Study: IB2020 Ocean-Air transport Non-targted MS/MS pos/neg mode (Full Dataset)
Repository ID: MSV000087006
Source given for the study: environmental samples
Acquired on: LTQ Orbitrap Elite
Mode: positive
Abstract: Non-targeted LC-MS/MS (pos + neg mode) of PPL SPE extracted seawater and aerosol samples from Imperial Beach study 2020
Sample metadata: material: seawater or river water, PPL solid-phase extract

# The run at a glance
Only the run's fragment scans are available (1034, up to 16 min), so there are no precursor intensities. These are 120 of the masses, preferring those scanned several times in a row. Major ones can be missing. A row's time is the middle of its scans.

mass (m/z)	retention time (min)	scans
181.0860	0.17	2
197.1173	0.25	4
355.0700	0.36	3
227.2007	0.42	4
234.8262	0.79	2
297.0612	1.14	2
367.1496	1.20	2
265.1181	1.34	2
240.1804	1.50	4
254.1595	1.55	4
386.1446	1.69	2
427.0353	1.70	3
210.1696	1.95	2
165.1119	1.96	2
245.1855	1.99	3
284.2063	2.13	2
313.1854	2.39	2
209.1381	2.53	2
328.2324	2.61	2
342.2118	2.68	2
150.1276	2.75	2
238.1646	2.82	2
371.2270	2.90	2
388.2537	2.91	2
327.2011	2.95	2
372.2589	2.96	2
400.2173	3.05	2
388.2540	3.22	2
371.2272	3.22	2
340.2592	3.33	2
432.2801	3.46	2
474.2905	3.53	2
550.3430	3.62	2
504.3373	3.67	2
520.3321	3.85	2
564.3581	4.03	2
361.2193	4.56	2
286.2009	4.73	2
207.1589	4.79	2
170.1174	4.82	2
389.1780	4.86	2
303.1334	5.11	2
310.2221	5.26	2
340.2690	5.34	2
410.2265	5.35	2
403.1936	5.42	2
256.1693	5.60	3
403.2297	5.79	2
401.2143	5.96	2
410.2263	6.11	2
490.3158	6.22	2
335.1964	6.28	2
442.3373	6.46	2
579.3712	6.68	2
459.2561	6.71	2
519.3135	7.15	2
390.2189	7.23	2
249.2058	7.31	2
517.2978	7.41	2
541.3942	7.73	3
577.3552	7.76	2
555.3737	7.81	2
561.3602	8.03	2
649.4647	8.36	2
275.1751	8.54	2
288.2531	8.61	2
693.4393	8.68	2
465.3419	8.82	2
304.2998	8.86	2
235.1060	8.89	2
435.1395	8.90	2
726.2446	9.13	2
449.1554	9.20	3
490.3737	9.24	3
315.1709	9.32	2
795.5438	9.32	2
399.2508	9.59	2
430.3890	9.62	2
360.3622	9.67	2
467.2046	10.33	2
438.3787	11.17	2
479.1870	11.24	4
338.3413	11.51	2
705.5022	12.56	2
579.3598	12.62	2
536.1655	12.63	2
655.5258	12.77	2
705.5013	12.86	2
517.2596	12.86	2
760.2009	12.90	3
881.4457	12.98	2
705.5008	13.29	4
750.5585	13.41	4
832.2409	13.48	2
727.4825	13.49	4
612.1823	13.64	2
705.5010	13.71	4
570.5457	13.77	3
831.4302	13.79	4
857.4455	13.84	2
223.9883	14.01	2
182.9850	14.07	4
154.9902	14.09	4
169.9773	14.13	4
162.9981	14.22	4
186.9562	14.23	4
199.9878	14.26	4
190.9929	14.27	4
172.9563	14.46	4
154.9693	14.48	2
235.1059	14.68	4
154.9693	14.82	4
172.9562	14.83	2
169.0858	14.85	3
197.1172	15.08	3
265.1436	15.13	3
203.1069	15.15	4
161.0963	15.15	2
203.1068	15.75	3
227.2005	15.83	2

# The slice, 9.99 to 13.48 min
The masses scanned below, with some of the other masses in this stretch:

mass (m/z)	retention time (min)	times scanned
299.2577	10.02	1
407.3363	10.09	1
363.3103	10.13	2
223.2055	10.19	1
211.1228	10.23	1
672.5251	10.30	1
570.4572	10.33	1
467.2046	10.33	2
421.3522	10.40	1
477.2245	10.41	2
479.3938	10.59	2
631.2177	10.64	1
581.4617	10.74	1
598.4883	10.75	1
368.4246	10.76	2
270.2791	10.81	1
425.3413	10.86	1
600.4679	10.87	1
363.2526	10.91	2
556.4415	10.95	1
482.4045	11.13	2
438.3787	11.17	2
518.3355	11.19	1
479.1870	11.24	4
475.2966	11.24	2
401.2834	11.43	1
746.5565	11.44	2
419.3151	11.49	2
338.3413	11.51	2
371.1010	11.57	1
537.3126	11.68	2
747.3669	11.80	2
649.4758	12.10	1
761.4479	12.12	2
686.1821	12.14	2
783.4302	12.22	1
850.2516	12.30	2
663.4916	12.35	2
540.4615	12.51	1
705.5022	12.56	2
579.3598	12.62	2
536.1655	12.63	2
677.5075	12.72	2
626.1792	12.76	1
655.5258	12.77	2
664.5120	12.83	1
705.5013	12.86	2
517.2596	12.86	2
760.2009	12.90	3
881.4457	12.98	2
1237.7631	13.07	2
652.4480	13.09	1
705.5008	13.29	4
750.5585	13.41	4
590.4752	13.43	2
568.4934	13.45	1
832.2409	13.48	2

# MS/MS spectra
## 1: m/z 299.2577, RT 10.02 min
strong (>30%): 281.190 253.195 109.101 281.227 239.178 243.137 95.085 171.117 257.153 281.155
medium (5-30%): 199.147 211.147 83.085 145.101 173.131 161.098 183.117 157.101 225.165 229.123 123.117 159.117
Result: Best ion formula, uncertain: C18H35O3+.

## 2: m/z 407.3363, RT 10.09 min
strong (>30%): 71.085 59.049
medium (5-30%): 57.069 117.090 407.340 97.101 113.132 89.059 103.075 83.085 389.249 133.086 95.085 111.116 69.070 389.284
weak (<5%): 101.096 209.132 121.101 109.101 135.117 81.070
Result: Likely formula C22H46O6 ([M+H]+, ion C22H47O6+). Class: Organooxygen compounds.
Peak formulas, by exact mass: 57.069 C4H9+; 59.049 C3H7O+; 69.070 C5H9+; 71.085 C5H11+; 83.085 C6H11+; 95.085 C7H11+; 97.101 C7H13+; 101.096 C6H13O+; 103.075 C5H11O2+; 111.116 C8H15+; 113.132 C8H17+; 117.090 C6H13O2+; 407.340 C22H47O6+ precursor

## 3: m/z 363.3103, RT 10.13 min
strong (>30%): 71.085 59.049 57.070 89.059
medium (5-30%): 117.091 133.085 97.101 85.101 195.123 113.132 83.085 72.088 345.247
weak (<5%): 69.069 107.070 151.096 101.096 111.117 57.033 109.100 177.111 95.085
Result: Likely formula C20H42O5 ([M+H]+, ion C20H43O5+). Class: Organooxygen compounds.
Possible structures for C20H42O5 [M+H]+ (probability): CCCCC(CC)COCC(C)OCC(C)OCC(C)OCC(C)O, p=0.17; CCCCCCCCOCC(C)OCC(C)OCC(C)OCC(C)O, p=0.14; 3,6,9,12-Tetraoxatetracosan-1-ol, CCCCCCCCCCCCOCCOCCOCCOCCO, p=0.07; 2-[2-[2-(2-octoxypropoxy)propoxy]propoxy]propan-1-ol, CCCCCCCCOC(C)COC(C)COC(C)COC(C)CO, p=0.04; CCCCC(CC)COC(C)COC(C)COC(C)COC(C)CO, p=0.03; something else, p=0.55
Peak formulas, by exact mass: 57.070 C4H9+; 59.049 C3H7O+; 69.069 C5H9+; 71.085 C5H11+; 83.085 C6H11+; 85.101 C6H13+; 97.101 C7H13+; 113.132 C8H17+; 117.091 C6H13O2+; 195.123 C8H19O5+

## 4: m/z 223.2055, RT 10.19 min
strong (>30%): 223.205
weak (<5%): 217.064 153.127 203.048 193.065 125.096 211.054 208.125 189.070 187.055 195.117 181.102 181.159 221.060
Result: Ion formula C15H27O+; adduct and structure open. This scan alone may not settle the call.

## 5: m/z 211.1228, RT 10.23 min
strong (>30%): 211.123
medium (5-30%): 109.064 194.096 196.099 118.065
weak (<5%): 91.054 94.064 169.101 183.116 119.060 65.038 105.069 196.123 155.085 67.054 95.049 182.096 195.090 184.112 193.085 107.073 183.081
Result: Likely formula C14H14N2 ([M+H]+, ion C14H15N2+).
Peak formulas, by exact mass: 65.038 C5H5+; 67.054 C5H7+; 91.054 C7H7+; 94.064 C6H8N+; 105.069 C8H9+; 118.065 C8H8N+; 119.060 C7H7N2+; 155.085 C12H11+; 169.101 C13H13+; 182.096 C13H12N+; 194.096 C14H12N+; 196.099 C13H12N2+•; 211.123 C14H15N2+ precursor

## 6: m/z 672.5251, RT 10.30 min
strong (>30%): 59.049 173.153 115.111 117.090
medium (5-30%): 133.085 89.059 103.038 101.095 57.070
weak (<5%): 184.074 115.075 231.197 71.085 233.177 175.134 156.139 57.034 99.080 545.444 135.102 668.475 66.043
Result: Likely formula C34H70O11 ([M+NH4]+, ion C34H74NO11+). Class: Organooxygen compounds.
Possible structures for C34H70O11 [M+NH4]+ (probability): CCCCOC(C)COC(C)COC(C)COC(C)COC(C)COC(C)COC(C)COC(C)COC(C)COC(C)CO, p=0.20; CCCCOCC(C)OCC(C)OCC(C)OCC(C)OCC(C)OCC(C)OCC(C)OCC(C)OCC(C)OCC(C)O (in silico), p=0.18; something else, p=0.62
Peak formulas, by exact mass: 57.070 C4H9+; 59.049 C3H7O+; 89.059 C4H9O2+; 101.095 C6H13O+; 103.038 C4H7O3+; 115.075 C6H11O2+; 115.111 C7H15O+; 117.090 C6H13O2+; 133.085 C6H13O3+; 173.153 C10H21O2+

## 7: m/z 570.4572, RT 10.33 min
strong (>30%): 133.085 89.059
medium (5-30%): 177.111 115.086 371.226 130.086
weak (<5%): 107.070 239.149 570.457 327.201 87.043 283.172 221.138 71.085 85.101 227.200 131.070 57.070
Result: Likely formula C29H60O9 ([M+NH4]+, ion C29H64NO9+). Class: Organooxygen compounds.
Possible structures for C29H60O9 [M+NH4]+ (probability): CCCCCCCCCCCC(C)OCCOCCOCCOCCOCCOCCOCCOCCO, p=0.26; CCCCCCCCCCCCCOCCOCCOCCOCCOCCOCCOCCOCCO, p=0.14; CCCCCCCCCCC(CC)OCCOCCOCCOCCOCCOCCOCCOCCO (in silico), p=0.04; CCCCCCC(CCCCCC)OCCOCCOCCOCCOCCOCCOCCOCCO (in silico), p=0.03; something else, p=0.53
Peak formulas, by exact mass: 87.043 C4H7O2+; 89.059 C4H9O2+; 107.070 C4H11O3+; 133.085 C6H13O3+; 177.111 C8H17O4+; 239.149 C10H23O6+; 371.226 C16H35O9+; 570.457 C29H64NO9+ precursor

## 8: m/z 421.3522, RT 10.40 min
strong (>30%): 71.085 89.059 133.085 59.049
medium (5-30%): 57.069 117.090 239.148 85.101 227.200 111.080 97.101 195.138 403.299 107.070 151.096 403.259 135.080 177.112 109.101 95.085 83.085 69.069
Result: Likely formula C23H48O6 ([M+H]+, ion C23H49O6+). Class: Organooxygen compounds.
Peak formulas, by exact mass: 57.069 C4H9+; 59.049 C3H7O+; 69.069 C5H9+; 71.085 C5H11+; 83.085 C6H11+; 85.101 C6H13+; 95.085 C7H11+; 97.101 C7H13+; 107.070 C4H11O3+; 109.101 C8H13+; 111.080 C7H11O+; 117.090 C6H13O2+; 135.080 C9H11O+; 151.096 C6H15O4+; 195.138 C12H19O2+; 227.200 C14H27O2+; 239.148 C10H23O6+

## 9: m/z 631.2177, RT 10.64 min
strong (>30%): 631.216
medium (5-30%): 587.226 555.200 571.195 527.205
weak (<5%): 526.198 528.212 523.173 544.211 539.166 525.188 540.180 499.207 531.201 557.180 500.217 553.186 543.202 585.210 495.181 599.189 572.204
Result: Likely formula C36H30N4O7 ([M+H]+, ion C36H31N4O7+). Class: Tetrapyrroles and derivatives.
Possible structures for C36H30N4O7 [M+H]+ (probability): C=CC1=C(C(=O)OC)c2cc3[nH]c(cc4nc(c5c6[nH]c(cc1n2)c(C)c6C(=O)C5C(=O)OC)C(C=CC(=O)O)=C4C)c(C)c3C=C, p=0.24; C=CC1=C(C(=O)OC)c2cc3[nH]c(cc4nc(c5c6[nH]c(cc1n2)c(C)c6C(=O)C5C(=O)O)C(C=CC(=O)OC)=C4C)c(C)c3C=C (in silico), p=0.09; C=CC1=C(C)C2=CC3=NC(=C4C5=NC(=C(C)C5=C(O)C4C(=O)OC)C=c4[nH]c(c(CC(=O)O)c4C=C)=CC1=N2)C(C=CC(=O)O)=C3C, p=0.04; something else, p=0.63
Peak formulas, by exact mass: 526.198 C35H28NO4+; 531.201 C32H27N4O4+; 544.211 C35H30NO5+; 555.200 C34H27N4O4+; 557.180 C33H25N4O5+; 571.195 C34H27N4O5+; 585.210 C35H29N4O5+; 587.226 C35H31N4O5+; 599.189 C35H27N4O6+; 631.216 C36H31N4O7+ precursor

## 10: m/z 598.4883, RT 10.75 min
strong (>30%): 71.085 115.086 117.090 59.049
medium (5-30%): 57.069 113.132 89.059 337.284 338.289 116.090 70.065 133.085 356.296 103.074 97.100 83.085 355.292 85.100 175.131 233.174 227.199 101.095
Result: Likely formula C31H64O9 ([M+NH4]+, ion C31H68NO9+). Class: Organooxygen compounds.
Possible structures for C31H64O9 [M+NH4]+ (probability): CCCCCCCCCCCCOCC(C)OCC(C)OCC(C)OCCOCCOCCOCCOCCO, p=0.06; CCCCCCCCCCCOCC(C)OCC(C)OCC(C)OCC(C)OCCOCCOCCOCCO (in silico), p=0.04; CCCCCCCCCCOCC(C)OCC(C)OCC(C)OCC(C)OCC(C)OCCOCCOCCO (in silico), p=0.04; something else, p=0.86
Peak formulas, by exact mass: 57.069 C4H9+; 59.049 C3H7O+; 71.085 C5H11+; 83.085 C6H11+; 85.100 C6H13+; 97.100 C7H13+; 101.095 C6H13O+; 103.074 C5H11O2+; 113.132 C8H17+; 117.090 C6H13O2+; 227.199 C14H27O2+; 233.174 C12H25O4+

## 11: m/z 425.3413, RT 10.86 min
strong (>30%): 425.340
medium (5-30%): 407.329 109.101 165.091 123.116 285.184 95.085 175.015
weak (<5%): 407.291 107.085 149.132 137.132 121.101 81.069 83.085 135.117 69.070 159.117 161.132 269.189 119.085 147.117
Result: Ion formula C29H45O2+; adduct and structure open.
Peak formulas, by exact mass: 69.070 C5H9+; 81.069 C6H9+; 83.085 C6H11+; 95.085 C7H11+; 107.085 C8H11+; 109.101 C8H13+; 119.085 C9H11+; 121.101 C9H13+; 123.116 C9H15+; 135.117 C10H15+; 137.132 C10H17+; 147.117 C11H15+; 149.132 C11H17+; 159.117 C12H15+; 161.132 C12H17+; 165.091 C10H13O2+; 269.189 C19H25O+; 285.184 C19H25O2+; 407.329 C29H43O+; 425.340 C29H45O2+ precursor

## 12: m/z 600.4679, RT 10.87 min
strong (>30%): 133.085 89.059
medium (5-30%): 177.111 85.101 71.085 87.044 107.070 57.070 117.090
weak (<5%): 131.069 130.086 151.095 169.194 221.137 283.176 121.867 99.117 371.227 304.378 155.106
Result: C30H62O10, [M+NH4]+: Polidocanol or an isomer (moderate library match). C(CC)CCCCCCCCCOCCOCCOCCOCCOCCOCCOCCOCCOCCO Chain isomers are possible. Belongs to Organic oxygen compounds / Organooxygen compounds.
Peak formulas, by exact mass: 57.070 C4H9+; 71.085 C5H11+; 85.101 C6H13+; 89.059 C4H9O2+; 117.090 C6H13O2+; 133.085 C6H13O3+; 177.111 C8H17O4+

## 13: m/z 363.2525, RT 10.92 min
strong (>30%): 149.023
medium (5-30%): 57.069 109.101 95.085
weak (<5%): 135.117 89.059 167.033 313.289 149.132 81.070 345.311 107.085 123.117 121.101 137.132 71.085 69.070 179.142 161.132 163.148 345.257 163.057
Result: Likely formula C22H34O4 ([M+H]+, ion C22H35O4+). Class: Benzene and substituted derivatives.
Possible structures for C22H34O4 [M+H]+ (probability): Diisoheptyl phthalate, CC(C)CCCCOC(=O)c1ccccc1C(=O)OCCCCC(C)C, p=0.20; Diheptyl phthalate, CCCCCCCOC(=O)c1ccccc1C(=O)OCCCCCCC, p=0.20; bis(2,4-dimethylpentan-3-yl) benzene-1,2-dicarboxylate, CC(C)C(OC(=O)c1ccccc1C(=O)OC(C(C)C)C(C)C)C(C)C, p=0.05; something else, p=0.55
Peak formulas, by exact mass: 57.069 C4H9+; 95.085 C7H11+; 109.101 C8H13+; 149.023 C8H5O3+

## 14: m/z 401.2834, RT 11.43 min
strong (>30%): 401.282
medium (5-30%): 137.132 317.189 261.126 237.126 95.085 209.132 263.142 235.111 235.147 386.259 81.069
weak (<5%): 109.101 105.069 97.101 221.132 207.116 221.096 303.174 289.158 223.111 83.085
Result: Formula only (level 4): ion C29H37O+; adduct uncertain.
Peak formulas, by exact mass: 81.069 C6H9+; 83.085 C6H11+; 95.085 C7H11+; 97.101 C7H13+; 105.069 C8H9+; 109.101 C8H13+; 137.132 C10H17+; 207.116 C16H15+; 209.132 C16H17+; 221.096 C16H13O+; 221.132 C17H17+; 223.111 C16H15O+; 235.111 C17H15O+; 235.147 C18H19+; 237.126 C17H17O+; 261.126 C19H17O+; 263.142 C19H19O+; 289.158 C21H21O+; 303.174 C22H23O+; 317.189 C23H25O+; 386.259 C28H34O+•; 401.282 C29H37O+ precursor

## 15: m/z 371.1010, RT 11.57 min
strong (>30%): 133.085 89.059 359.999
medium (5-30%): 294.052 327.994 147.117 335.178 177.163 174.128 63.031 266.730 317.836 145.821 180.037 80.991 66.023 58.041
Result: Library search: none. No formula scored well. Low-mass fragments fit 147.117 C11H15+, 133.085 C6H13O3+, 89.059 C4H9O2+.

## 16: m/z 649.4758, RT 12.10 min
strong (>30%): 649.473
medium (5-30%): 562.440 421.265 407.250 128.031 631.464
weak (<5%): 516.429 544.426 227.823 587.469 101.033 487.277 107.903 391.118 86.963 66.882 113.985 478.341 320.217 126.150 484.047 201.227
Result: Likely formula C35H66N2O7 ([M+Na]+, ion C35H66N2NaO7+). Class: Carboxylic acids and derivatives.
Possible structures for C35H66N2O7 [M+Na]+ (probability): NAGlySer 14:0/16:0, CCCCCCCCCCCCCC(=O)OC(CCCCCCCC)CCCCCCC(=O)NCC(=O)NC(CO)C(=O)O, p=0.06; CC(C)CCCCCCCCCCCC(=O)OC(CCCCCCCCCC(C)C)CC(=O)NCC(=O)NC(CO)C(=O)O (in silico), p=0.06; CCCCCCCCCCCCCCC(=O)OC(CCCCCCC)CCCCCCC(=O)NCC(=O)NC(CO)C(=O)O, p=0.05; CC(C)CCCCCCCCCCC(=O)OC(CCCCCCCCCCC(C)C)CC(=O)NCC(=O)NC(CO)C(=O)O (in silico), p=0.04; something else, p=0.79
Peak formulas, by exact mass: 101.033 C3H5N2O2+; 128.031 C3H7NNaO3+; 407.250 C20H36N2NaO5+; 421.265 C21H38N2NaO5+; 562.440 C32H61NNaO5+; 631.464 C35H64N2NaO6+; 649.473 C35H66N2NaO7+ precursor

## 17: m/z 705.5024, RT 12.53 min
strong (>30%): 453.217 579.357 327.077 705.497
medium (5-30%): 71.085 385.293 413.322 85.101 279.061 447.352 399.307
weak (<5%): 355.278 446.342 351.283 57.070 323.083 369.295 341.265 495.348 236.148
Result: Best ion formula, uncertain: C45H70O4P+. This scan alone may not settle the call.
Peak formulas, by exact mass: 71.085 C5H11+; 85.101 C6H13+; 327.077 C18H16O4P+; 453.217 C27H34O4P+; 579.357 C36H52O4P+; 705.497 C45H70O4P+ precursor

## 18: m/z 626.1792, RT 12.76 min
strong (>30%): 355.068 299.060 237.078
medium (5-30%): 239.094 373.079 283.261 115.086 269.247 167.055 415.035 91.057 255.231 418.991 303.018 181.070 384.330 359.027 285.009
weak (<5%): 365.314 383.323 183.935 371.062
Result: Likely siloxane background ion.

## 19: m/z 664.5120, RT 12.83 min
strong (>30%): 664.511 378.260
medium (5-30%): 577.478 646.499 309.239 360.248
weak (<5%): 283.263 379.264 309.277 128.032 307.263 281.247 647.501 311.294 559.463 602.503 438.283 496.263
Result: Likely formula C37H71NO7 ([M+Na]+, ion C37H71NNaO7+). Class: Carboxylic acids and derivatives.
Possible structures for C37H71NO7 [M+Na]+ (probability): CC(C)CCCCCCCCCCCC(O)CC(=O)OC(CCCCCCCCCCCC(C)C)CC(=O)NC(CO)C(=O)O (in silico), p=0.16; something else, p=0.84
Peak formulas, by exact mass: 128.032 C3H7NNaO3+; 309.239 C17H34NaO3+; 309.277 C20H37O2+; 360.248 C20H35NNaO3+; 378.260 C20H37NNaO4+; 577.478 C34H66NaO5+; 646.499 C37H69NNaO6+; 664.511 C37H71NNaO7+ precursor

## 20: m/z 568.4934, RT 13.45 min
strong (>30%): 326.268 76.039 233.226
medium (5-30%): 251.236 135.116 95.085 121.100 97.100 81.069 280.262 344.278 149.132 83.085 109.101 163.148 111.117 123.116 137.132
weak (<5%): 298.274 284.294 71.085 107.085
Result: Ion formula C34H66NO5+; adduct and structure open. Class: Carboxylic acids and derivatives.
Peak formulas, by exact mass: 71.085 C5H11+; 76.039 C2H6NO2+; 81.069 C6H9+; 83.085 C6H11+; 95.085 C7H11+; 97.100 C7H13+; 107.085 C8H11+; 109.101 C8H13+; 111.117 C8H15+; 121.100 C9H13+; 123.116 C9H15+; 135.116 C10H15+; 137.132 C10H17+; 149.132 C11H17+; 163.148 C12H19+; 233.226 C17H29+; 251.236 C17H31O+; 280.262 C18H34NO+; 284.294 C18H38NO+; 326.268 C19H36NO3+; 344.278 C19H38NO4+

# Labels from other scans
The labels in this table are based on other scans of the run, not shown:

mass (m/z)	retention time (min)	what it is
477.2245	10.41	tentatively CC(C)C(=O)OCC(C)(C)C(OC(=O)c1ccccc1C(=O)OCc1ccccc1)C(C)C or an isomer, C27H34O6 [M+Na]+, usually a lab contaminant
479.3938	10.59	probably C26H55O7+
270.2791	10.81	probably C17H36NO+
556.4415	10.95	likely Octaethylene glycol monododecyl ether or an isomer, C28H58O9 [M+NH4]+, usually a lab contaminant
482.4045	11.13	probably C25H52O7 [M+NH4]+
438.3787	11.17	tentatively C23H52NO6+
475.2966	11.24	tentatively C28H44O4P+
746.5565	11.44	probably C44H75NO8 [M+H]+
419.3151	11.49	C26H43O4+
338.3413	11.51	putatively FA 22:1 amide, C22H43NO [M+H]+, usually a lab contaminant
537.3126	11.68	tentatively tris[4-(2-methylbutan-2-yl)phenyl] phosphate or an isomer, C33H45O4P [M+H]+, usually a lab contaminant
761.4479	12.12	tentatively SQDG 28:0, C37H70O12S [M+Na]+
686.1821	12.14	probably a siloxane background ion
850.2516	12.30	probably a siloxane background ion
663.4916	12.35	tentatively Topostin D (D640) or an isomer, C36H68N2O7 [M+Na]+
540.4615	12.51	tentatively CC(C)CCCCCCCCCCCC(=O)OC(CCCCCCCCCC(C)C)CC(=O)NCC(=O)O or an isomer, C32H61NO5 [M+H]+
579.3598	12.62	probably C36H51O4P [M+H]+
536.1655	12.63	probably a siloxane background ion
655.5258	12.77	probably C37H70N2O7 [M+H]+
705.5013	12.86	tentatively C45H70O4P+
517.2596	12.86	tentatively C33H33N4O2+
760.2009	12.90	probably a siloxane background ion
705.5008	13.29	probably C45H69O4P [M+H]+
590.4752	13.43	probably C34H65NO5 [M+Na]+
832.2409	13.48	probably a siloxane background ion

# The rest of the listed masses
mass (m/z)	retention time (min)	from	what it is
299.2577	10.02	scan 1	tentatively C18H35O3+
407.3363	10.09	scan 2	probably C22H46O6 [M+H]+
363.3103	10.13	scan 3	probably C20H42O5 [M+H]+
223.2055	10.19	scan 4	probably C15H27O+
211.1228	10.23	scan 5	probably C14H14N2 [M+H]+
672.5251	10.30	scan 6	probably C34H70O11 [M+NH4]+
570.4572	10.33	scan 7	probably C29H60O9 [M+NH4]+
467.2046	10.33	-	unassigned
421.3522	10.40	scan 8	probably C23H48O6 [M+H]+
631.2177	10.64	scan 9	probably C36H30N4O7 [M+H]+
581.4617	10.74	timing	probably [M+H]+ of the molecule that gives 598.4883 (C31H64O9)
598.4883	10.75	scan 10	probably C31H64O9 [M+NH4]+
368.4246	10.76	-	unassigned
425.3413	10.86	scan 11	C29H45O2+
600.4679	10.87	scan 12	tentatively Polidocanol or an isomer, C30H62O10 [M+NH4]+, usually a lab contaminant
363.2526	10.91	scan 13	probably C22H34O4 [M+H]+
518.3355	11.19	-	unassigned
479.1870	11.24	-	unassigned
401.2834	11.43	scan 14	C29H37O+
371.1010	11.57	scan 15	unassigned
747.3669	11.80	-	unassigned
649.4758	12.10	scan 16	probably C35H66N2O7 [M+Na]+
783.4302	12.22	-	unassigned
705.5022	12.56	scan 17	tentatively C45H70O4P+
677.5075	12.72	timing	probably [M+Na]+ of the molecule that gives 655.5258 (C37H70N2O7)
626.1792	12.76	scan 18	probably a siloxane background ion
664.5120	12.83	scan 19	probably C37H71NO7 [M+Na]+
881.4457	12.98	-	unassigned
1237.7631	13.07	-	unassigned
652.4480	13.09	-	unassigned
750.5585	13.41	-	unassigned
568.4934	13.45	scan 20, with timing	probably [M+H]+ of the molecule that gives 590.4752 (C34H65NO5)

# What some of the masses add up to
- At 10.75 min, 2 masses probably come from one molecule, C31H64O9: 598.4883 [M+NH4]+ and 581.4617 [M+H]+.
- At 12.77 min, 2 masses probably come from one molecule, C37H70N2O7: 655.5258 [M+H]+ and 677.5075 [M+Na]+.
- At 13.43 min, 2 masses probably come from one molecule, C34H65NO5: 590.4752 [M+Na]+ and 568.4934 [M+H]+.